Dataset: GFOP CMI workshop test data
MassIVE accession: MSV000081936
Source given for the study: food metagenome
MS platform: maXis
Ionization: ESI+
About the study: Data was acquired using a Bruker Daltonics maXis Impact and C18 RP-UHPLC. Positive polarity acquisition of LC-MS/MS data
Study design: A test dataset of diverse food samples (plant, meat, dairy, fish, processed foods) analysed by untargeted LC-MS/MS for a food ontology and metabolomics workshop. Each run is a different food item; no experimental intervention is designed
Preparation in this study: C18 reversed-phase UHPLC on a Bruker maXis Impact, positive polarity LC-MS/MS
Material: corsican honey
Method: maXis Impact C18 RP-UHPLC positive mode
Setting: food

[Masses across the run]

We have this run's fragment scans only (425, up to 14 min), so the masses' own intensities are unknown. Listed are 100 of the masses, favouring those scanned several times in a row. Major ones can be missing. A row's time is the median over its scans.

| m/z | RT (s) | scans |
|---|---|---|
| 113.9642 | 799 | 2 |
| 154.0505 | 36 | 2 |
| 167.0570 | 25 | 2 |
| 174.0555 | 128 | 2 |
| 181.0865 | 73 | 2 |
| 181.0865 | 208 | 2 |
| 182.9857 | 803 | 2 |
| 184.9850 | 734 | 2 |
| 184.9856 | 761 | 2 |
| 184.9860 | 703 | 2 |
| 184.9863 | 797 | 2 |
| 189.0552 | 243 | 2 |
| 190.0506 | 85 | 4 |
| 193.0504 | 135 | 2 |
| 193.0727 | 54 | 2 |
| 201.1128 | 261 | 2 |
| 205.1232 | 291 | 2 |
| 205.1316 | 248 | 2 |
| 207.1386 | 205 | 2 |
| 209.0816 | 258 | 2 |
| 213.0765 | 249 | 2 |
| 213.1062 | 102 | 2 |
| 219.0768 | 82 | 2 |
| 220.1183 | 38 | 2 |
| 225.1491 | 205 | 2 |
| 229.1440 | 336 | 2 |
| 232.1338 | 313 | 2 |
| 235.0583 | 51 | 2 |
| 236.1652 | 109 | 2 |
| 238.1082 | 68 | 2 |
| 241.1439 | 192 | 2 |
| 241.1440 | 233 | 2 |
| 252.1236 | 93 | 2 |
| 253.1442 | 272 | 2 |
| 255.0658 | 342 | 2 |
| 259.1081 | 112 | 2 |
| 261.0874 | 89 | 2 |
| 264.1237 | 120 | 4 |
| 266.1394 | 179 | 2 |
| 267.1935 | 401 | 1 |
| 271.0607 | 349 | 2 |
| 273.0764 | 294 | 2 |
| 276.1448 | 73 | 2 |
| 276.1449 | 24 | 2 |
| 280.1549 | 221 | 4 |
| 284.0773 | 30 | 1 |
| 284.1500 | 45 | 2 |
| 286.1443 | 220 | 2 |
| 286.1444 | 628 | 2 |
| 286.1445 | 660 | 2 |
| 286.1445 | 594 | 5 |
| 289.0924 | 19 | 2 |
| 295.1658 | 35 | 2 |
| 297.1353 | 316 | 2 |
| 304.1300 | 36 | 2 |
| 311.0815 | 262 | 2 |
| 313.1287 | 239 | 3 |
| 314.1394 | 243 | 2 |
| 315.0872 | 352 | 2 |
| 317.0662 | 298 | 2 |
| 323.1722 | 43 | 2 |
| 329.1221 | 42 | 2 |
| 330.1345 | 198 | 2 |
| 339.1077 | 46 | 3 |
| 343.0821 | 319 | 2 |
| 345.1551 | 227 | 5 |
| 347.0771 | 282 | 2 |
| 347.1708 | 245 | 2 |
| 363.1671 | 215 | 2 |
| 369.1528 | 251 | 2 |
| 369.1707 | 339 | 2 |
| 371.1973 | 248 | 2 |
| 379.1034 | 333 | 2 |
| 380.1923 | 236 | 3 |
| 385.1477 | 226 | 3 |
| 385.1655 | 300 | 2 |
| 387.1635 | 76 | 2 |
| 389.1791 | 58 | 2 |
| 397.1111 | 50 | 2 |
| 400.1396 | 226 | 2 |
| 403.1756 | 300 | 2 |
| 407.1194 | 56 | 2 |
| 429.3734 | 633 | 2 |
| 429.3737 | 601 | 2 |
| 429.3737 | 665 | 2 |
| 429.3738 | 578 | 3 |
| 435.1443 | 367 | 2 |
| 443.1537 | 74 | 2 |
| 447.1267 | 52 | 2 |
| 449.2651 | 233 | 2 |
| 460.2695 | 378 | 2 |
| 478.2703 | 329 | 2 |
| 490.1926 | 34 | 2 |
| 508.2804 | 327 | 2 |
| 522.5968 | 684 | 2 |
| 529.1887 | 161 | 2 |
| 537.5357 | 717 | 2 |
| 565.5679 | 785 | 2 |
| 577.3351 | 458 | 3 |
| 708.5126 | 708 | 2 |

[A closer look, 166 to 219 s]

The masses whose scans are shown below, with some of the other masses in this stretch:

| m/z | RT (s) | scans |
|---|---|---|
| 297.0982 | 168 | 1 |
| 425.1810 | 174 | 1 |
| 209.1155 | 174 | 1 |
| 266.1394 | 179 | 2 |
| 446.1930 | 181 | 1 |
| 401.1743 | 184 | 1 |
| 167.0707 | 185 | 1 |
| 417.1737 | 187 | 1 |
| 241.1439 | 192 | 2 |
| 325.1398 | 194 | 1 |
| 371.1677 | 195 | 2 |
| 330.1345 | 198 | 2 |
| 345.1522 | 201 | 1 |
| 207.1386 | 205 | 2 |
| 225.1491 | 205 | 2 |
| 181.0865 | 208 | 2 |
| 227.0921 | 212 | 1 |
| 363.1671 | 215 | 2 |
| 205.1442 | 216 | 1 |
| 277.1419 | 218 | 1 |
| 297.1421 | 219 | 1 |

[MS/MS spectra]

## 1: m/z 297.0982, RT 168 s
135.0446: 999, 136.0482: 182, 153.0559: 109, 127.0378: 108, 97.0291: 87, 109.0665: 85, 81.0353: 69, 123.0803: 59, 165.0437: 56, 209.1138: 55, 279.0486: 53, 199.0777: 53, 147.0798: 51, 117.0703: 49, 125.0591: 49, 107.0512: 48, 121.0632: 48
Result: Neutral losses: C6H10O5 to 135.0446. Fragments with one fitting formula: 153.0559 C8H9O3+, 97.0291 C5H5O2+. No confident formula. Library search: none.

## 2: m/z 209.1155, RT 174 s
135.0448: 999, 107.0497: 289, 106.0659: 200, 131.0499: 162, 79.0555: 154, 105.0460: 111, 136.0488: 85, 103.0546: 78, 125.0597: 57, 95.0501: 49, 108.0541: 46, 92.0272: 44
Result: No confident formula. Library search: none.

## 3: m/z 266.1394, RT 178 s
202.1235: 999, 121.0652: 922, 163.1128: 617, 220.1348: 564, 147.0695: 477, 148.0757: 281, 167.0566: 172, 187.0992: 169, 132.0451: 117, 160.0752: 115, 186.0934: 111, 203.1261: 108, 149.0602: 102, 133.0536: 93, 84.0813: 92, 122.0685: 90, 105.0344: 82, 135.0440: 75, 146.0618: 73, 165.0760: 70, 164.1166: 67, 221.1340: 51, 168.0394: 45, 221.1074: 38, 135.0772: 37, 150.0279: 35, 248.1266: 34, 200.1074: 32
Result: The ion is C14H20NO4+.
Peak formulas, by exact mass:
84.0813: C5H10N+
105.0344: C7H5O+
121.0652: C8H9O+
132.0451: C8H6NO+
135.0440: C8H7O2+
148.0757: C9H10NO+
149.0602: C9H9O2+
163.1128: C11H15O+
187.0992: C12H13NO+•
202.1235: C13H16NO+ (CH2O2 + H2O lost)
220.1348: C13H18NO2+ (CH2O2 lost)

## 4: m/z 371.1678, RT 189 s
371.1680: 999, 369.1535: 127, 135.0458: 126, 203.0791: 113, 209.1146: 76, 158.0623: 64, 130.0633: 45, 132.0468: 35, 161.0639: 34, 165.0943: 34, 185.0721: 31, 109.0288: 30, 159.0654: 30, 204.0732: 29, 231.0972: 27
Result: Ion formula probably C16H28NaO8+. A better scan would help confirm this.

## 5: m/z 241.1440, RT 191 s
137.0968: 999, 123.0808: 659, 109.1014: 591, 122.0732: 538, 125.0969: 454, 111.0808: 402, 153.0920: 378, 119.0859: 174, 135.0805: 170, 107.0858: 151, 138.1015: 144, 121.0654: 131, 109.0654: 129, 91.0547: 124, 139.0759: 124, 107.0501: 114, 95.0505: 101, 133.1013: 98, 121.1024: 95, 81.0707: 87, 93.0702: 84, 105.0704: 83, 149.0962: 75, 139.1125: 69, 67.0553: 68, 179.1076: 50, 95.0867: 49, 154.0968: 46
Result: Likely formula C13H20O4 ([M+H]+, ion C13H21O4+).
Peak formulas, by exact mass:
67.0553: C5H7+
81.0707: C6H9+
91.0547: C7H7+
93.0702: C7H9+
95.0867: C7H11+
105.0704: C8H9+
107.0501: C7H7O+
107.0858: C8H11+
109.0654: C7H9O+
109.1014: C8H13+
111.0808: C7H11O+
119.0859: C9H11+
121.0654: C8H9O+
121.1024: C9H13+
122.0732: C8H10O+•
123.0808: C8H11O+
125.0969: C8H13O+
133.1013: C10H13+
135.0805: C9H11O+
137.0968: C9H13O+
139.0759: C8H11O2+
139.1125: C9H15O+
149.0962: C10H13O+ (C3H8O3 lost)
153.0920: C9H13O2+ (C4H8O2 lost)
179.1076: C11H15O2+ (C2H6O2 lost)

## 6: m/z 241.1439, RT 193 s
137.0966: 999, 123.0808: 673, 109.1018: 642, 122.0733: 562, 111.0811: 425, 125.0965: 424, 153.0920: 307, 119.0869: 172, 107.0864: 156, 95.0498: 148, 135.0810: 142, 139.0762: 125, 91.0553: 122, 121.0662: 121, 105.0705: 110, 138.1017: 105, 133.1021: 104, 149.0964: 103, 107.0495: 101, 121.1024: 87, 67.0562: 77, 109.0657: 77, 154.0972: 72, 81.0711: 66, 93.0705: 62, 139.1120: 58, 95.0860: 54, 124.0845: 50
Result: Likely formula C13H20O4 ([M+H]+, ion C13H21O4+).
Peak formulas, by exact mass:
81.0711: C6H9+
91.0553: C7H7+
93.0705: C7H9+
95.0498: C6H7O+
95.0860: C7H11+
105.0705: C8H9+
107.0495: C7H7O+
107.0864: C8H11+
109.0657: C7H9O+
109.1018: C8H13+
111.0811: C7H11O+
119.0869: C9H11+
121.0662: C8H9O+
121.1024: C9H13+
122.0733: C8H10O+•
123.0808: C8H11O+
125.0965: C8H13O+
133.1021: C10H13+
135.0810: C9H11O+
137.0966: C9H13O+
139.0762: C8H11O2+
139.1120: C9H15O+
149.0964: C10H13O+ (C3H8O3 lost)
153.0920: C9H13O2+ (C4H8O2 lost)

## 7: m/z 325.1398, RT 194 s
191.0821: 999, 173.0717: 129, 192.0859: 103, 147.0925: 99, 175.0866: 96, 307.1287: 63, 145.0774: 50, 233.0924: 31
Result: [M+H]+ of C15H20N2O6, probably Quinoxalinedione + 2Methyl +, Cc1cc2[nH]c(=O)c(=O)n(CC(O)C(O)C(O)CO)c2cc1C. Likely class: Diazanaphthalenes.
Peak formulas, by exact mass:
145.0774: C9H9N2+
147.0925: C9H11N2+
173.0717: C10H9N2O+
175.0866: C10H11N2O+
191.0821: C10H11N2O2+
Possible structures for C15H20N2O6 [M+H]+ (probability):
Quinoxalinedione + 2Methyl +, Cc1cc2[nH]c(=O)c(=O)n(CC(O)C(O)C(O)CO)c2cc1C: 0.79
Cc1cc2[nH]c(=O)c(=O)[nH]c2c(CC(O)C(O)C(O)CO)c1C: 0.05
something else: 0.16

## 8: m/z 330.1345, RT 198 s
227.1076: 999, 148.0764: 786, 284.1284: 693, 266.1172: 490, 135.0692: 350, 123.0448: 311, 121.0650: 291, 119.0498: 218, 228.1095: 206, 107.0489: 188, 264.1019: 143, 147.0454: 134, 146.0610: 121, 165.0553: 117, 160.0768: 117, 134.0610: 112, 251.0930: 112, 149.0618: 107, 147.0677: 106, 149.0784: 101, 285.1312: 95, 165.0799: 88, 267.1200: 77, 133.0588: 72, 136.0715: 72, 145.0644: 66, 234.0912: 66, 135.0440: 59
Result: Level 3: related to the [M+H]+ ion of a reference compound, O=C(O)C(Cc1ccc(O)cc1)NC(C(=O)O)c1ccccc1, with +CH2 (+14.0157 Da). Likely C18H19NO5, observed as [M+H]+. The link is tentative.
Peak formulas, by exact mass:
107.0489: C7H7O+
119.0498: C8H7O+
121.0650: C8H9O+
123.0448: C7H7O2+
134.0610: C8H8NO+
135.0440: C8H7O2+
135.0692: C8H9NO+•
146.0610: C9H8NO+
147.0454: C9H7O2+
147.0677: C9H9NO+•
148.0764: C9H10NO+
160.0768: C10H10NO+
165.0553: C9H9O3+
227.1076: C15H15O2+
251.0930: C13H15O5+ (C5H5N lost)
284.1284: C17H18NO3+ (CH2O2 lost)

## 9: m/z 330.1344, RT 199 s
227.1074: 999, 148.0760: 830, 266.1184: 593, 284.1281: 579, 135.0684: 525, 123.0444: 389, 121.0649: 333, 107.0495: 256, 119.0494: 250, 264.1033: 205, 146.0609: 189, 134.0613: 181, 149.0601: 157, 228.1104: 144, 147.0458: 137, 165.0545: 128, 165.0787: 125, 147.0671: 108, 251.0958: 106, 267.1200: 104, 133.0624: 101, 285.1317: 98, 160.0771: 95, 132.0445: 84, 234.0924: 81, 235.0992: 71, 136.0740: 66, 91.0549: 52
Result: Likely formula C18H19NO5 ([M+H]+, ion C18H20NO5+).
Peak formulas, by exact mass:
91.0549: C7H7+
107.0495: C7H7O+
119.0494: C8H7O+
121.0649: C8H9O+
123.0444: C7H7O2+
132.0445: C8H6NO+
134.0613: C8H8NO+
135.0684: C8H9NO+•
146.0609: C9H8NO+
148.0760: C9H10NO+
149.0601: C9H9O2+
160.0771: C10H10NO+
165.0545: C9H9O3+
165.0787: C9H11NO2+•
227.1074: C15H15O2+
234.0924: C16H12NO+
251.0958: C16H13NO2+•
264.1033: C17H14NO2+
266.1184: C17H16NO2+ (CH2O2 + H2O lost)

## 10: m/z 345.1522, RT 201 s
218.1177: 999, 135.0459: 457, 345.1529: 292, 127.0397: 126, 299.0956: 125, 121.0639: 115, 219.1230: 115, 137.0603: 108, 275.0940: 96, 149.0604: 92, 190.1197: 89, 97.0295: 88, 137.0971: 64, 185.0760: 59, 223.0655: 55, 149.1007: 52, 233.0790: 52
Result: Fragments with one fitting formula: 137.0971 C9H13O+, 127.0397 C6H7O3+, 97.0295 C5H5O2+. No confident formula. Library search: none.

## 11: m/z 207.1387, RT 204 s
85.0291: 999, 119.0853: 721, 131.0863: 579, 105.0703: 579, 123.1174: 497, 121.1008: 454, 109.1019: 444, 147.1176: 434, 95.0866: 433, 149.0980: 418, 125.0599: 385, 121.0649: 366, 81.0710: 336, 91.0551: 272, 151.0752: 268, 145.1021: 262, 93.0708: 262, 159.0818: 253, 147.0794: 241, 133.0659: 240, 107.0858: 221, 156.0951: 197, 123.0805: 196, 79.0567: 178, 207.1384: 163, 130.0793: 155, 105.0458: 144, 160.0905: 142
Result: The ion is C13H19O2+.
Peak formulas, by exact mass:
81.0710: C6H9+
85.0291: C4H5O2+
91.0551: C7H7+
93.0708: C7H9+
95.0866: C7H11+
105.0703: C8H9+
107.0858: C8H11+
109.1019: C8H13+ (C5H6O2 lost)
119.0853: C9H11+ (C4H8O2 lost)
121.0649: C8H9O+ (C5H10O lost)
121.1008: C9H13+ (C4H6O2 lost)
123.0805: C8H11O+ (C5H8O lost)
123.1174: C9H15+ (C4H4O2 lost)
125.0599: C7H9O2+ (C6H10 lost)
131.0863: C10H11+ (C3H8O2 lost)
133.0659: C9H9O+ (C4H10O lost)
145.1021: C11H13+ (C2H6O2 lost)
147.1176: C11H15+ (C2H4O2 lost)
151.0752: C9H11O2+ (C4H8 lost)
159.0818: C11H11O+
207.1384: C13H19O2+ (precursor)

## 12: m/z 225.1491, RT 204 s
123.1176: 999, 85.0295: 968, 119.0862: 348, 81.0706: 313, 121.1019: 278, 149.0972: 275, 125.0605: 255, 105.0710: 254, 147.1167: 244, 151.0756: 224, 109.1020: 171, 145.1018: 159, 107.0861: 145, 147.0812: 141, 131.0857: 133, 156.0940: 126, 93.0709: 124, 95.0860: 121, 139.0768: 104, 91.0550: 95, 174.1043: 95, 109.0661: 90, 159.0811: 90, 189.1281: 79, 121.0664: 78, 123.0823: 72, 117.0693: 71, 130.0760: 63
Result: Likely formula C13H20O3 ([M+H]+, ion C13H21O3+).
Peak formulas, by exact mass:
81.0706: C6H9+
85.0295: C4H5O2+
91.0550: C7H7+
93.0709: C7H9+
95.0860: C7H11+
105.0710: C8H9+
107.0861: C8H11+
109.0661: C7H9O+
109.1020: C8H13+
119.0862: C9H11+
121.1019: C9H13+
123.1176: C9H15+
125.0605: C7H9O2+
131.0857: C10H11+
139.0768: C8H11O2+ (C5H10O lost)
145.1018: C11H13+
147.0812: C10H11O+
147.1167: C11H15+ (C2H6O3 lost)
149.0972: C10H13O+ (C3H8O2 lost)
151.0756: C9H11O2+ (C4H10O lost)
156.0940: C12H12+•
159.0811: C11H11O+
189.1281: C13H17O+ (2 H2O lost)

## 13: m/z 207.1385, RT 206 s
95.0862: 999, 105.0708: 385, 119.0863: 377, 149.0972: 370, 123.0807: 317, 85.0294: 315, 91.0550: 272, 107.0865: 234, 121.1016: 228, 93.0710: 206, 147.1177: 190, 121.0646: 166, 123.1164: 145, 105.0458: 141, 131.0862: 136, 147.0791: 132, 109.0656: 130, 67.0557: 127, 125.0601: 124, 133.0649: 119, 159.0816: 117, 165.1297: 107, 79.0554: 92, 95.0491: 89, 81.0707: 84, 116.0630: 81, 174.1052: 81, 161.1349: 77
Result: Elutes with scan 12, and the two masses fit one molecule, C13H20O3, as [M+H]+ there and [M+H-H2O]+ here. The ion is then C13H19O2+.
Peak formulas, by exact mass:
79.0554: C6H7+
81.0707: C6H9+
85.0294: C4H5O2+
91.0550: C7H7+
93.0710: C7H9+
95.0491: C6H7O+
95.0862: C7H11+
105.0708: C8H9+
107.0865: C8H11+
109.0656: C7H9O+ (C6H10O lost)
119.0863: C9H11+ (C4H8O2 lost)
121.0646: C8H9O+ (C5H10O lost)
121.1016: C9H13+ (C4H6O2 lost)
123.0807: C8H11O+ (C5H8O lost)
123.1164: C9H15+ (C4H4O2 lost)
125.0601: C7H9O2+ (C6H10 lost)
131.0862: C10H11+ (C3H8O2 lost)
133.0649: C9H9O+ (C4H10O lost)
147.1177: C11H15+ (C2H4O2 lost)
149.0972: C10H13O+ (C3H6O lost)
159.0816: C11H11O+
Possible structures for C13H18O2 [M+H]+ (probability):
4-Oxo-b-ionone, CC(=O)C=CC1=C(C)C(=O)CCC1(C)C: 0.06
3,5,5-trimethyl-4-[(E)-3-oxobut-1-enyl]cyclohex-3-en-1-one, CC(=O)C=CC1=C(C)CC(=O)CC1(C)C: 0.04
something else: 0.90

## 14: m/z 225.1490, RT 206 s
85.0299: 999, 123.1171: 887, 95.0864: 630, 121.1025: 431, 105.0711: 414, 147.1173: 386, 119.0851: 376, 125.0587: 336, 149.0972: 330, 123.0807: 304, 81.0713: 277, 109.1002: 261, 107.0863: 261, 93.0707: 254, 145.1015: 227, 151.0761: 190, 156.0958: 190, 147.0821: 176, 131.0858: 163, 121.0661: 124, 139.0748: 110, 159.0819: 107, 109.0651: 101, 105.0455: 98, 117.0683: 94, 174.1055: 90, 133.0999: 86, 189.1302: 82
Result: Likely formula C13H20O3 ([M+H]+, ion C13H21O3+).
Peak formulas, by exact mass:
93.0707: C7H9+
95.0864: C7H11+
105.0711: C8H9+
107.0863: C8H11+
109.0651: C7H9O+
119.0851: C9H11+
121.0661: C8H9O+
121.1025: C9H13+
123.0807: C8H11O+
123.1171: C9H15+
131.0858: C10H11+
145.1015: C11H13+
147.1173: C11H15+ (C2H6O3 lost)
149.0972: C10H13O+ (C3H8O2 lost)
151.0761: C9H11O2+ (C4H10O lost)
159.0819: C11H11O+

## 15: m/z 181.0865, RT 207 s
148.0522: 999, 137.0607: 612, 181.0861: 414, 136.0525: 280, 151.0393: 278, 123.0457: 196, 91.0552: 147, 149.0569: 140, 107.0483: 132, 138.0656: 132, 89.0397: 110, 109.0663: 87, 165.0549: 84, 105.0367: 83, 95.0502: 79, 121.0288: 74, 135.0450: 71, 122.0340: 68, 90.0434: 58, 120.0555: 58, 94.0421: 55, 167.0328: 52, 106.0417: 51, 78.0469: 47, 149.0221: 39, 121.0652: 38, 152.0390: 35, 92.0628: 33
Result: The ion is C10H13O3+.
Peak formulas, by exact mass:
89.0397: C7H5+ (C3H8O3 lost)
91.0552: C7H7+ (C3H6O3 lost)
95.0502: C6H7O+ (C4H6O2 lost)
121.0288: C7H5O2+ (C3H8O lost)
135.0450: C8H7O2+ (C2H6O lost)
136.0525: C8H8O2+•
137.0607: C8H9O2+ (C2H4O lost)
148.0522: C9H8O2+•
151.0393: C8H7O3+ (C2H6 lost)
165.0549: C9H9O3+ (CH4 lost)
181.0861: C10H13O3+ (precursor)
Possible structures for C10H14O4 [M+H-H2O]+ (probability):
3,4,5-Trimethoxybenzyl alcohol, COc1cc(CO)cc(OC)c1OC: 0.16
something else: 0.84

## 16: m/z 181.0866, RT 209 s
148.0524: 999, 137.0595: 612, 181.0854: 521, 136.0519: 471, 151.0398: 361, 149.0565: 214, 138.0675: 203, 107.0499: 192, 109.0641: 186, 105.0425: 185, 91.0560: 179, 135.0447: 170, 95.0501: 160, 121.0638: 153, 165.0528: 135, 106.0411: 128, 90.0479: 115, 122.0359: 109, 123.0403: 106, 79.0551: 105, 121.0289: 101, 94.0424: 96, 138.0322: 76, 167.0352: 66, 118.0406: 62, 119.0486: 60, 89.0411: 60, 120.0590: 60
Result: The ion is C10H13O3+.
Peak formulas, by exact mass:
79.0551: C6H7+
95.0501: C6H7O+ (C4H6O2 lost)
106.0411: C7H6O+•
107.0499: C7H7O+ (C3H6O2 lost)
119.0486: C8H7O+ (C2H6O2 lost)
121.0289: C7H5O2+ (C3H8O lost)
122.0359: C7H6O2+•
135.0447: C8H7O2+ (C2H6O lost)
136.0519: C8H8O2+•
137.0595: C8H9O2+ (C2H4O lost)
138.0675: C8H10O2+•
148.0524: C9H8O2+•
151.0398: C8H7O3+ (C2H6 lost)
181.0854: C10H13O3+ (precursor)
Possible structures for C10H14O4 [M+H-H2O]+ (probability):
3,4,5-Trimethoxybenzyl alcohol, COc1cc(CO)cc(OC)c1OC: 0.16
something else: 0.84

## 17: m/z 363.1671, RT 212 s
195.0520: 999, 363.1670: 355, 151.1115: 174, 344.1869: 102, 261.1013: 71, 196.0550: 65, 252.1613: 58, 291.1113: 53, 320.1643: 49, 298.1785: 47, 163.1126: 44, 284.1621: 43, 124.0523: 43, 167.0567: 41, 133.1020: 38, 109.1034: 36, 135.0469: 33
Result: Ranked ion formulas (unconfirmed): C17H23N4O5+, score 0.46. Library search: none.

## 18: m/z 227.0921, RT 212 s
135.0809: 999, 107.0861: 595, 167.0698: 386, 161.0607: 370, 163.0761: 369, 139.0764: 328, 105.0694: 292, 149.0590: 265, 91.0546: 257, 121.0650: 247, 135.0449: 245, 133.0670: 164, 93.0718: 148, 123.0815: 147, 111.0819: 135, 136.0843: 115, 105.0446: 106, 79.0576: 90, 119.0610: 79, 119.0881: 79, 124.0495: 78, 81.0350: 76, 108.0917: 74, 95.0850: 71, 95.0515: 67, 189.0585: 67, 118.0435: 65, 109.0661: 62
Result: The ion is C11H15O5+.
Peak formulas, by exact mass:
91.0546: C7H7+
95.0850: C7H11+
105.0694: C8H9+
107.0861: C8H11+
109.0661: C7H9O+
111.0819: C7H11O+
121.0650: C8H9O+
123.0815: C8H11O+
135.0449: C8H7O2+ (C3H8O3 lost)
135.0809: C9H11O+ (C2H4O4 lost)
139.0764: C8H11O2+ (C3H4O3 lost)
161.0607: C10H9O2+
163.0761: C10H11O2+ (CH2O2 + H2O lost)

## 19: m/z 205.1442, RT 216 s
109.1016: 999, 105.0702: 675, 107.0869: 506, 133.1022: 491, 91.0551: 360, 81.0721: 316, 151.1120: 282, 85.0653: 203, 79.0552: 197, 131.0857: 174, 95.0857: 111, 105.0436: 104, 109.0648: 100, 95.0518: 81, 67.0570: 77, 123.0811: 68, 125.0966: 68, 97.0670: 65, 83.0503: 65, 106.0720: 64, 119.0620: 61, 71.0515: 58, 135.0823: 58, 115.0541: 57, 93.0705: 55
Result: Likely formula C10H20O4 ([M+H]+, ion C10H21O4+).
Peak formulas, by exact mass:
79.0552: C6H7+
83.0503: C5H7O+
85.0653: C5H9O+
91.0551: C7H7+
93.0705: C7H9+
95.0857: C7H11+
105.0702: C8H9+
107.0869: C8H11+
109.0648: C7H9O+
109.1016: C8H13+
123.0811: C8H11O+
125.0966: C8H13O+
133.1022: C10H13+
151.1120: C10H15O+ (3 H2O lost)

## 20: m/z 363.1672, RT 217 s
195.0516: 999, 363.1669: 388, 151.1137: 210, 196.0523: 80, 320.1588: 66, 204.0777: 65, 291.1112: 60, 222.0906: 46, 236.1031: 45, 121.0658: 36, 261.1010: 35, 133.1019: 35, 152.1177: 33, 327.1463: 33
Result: Ranked ion formulas (unconfirmed): C17H23N4O5+, score 0.48. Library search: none.

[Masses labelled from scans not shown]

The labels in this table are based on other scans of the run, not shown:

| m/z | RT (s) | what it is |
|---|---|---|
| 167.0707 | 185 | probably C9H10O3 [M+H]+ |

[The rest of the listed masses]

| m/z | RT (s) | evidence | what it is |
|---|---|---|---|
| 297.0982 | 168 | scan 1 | unlabelled |
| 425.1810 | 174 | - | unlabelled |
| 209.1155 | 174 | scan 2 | unlabelled |
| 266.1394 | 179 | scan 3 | C14H20NO4+ |
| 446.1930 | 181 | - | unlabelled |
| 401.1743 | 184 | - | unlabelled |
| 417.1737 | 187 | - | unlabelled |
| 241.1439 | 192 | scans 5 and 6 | probably C13H20O4 [M+H]+ |
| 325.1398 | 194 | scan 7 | likely Quinoxalinedione + 2Methyl +, C15H20N2O6 [M+H]+ |
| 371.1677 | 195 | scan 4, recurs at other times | tentatively C16H28NaO8+ (perhaps background, or a peak's tail) |
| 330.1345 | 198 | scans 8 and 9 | probably C18H19NO5 [M+H]+ |
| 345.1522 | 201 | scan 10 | unlabelled |
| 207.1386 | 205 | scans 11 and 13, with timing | probably [M+H-H2O]+ of the molecule that gives 225.1491 (C13H20O3) |
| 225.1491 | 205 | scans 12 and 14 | probably C13H20O3 [M+H]+ |
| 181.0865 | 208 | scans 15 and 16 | C10H13O3+ |
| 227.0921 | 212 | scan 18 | C11H15O5+ |
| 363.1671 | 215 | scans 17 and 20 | unlabelled |
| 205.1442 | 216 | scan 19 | probably C10H20O4 [M+H]+ |
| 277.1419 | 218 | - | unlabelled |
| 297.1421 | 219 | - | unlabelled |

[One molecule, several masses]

- At 205 s, 2 masses probably come from one molecule, C13H20O3: 225.1491 [M+H]+ and 207.1386 [M+H-H2O]+.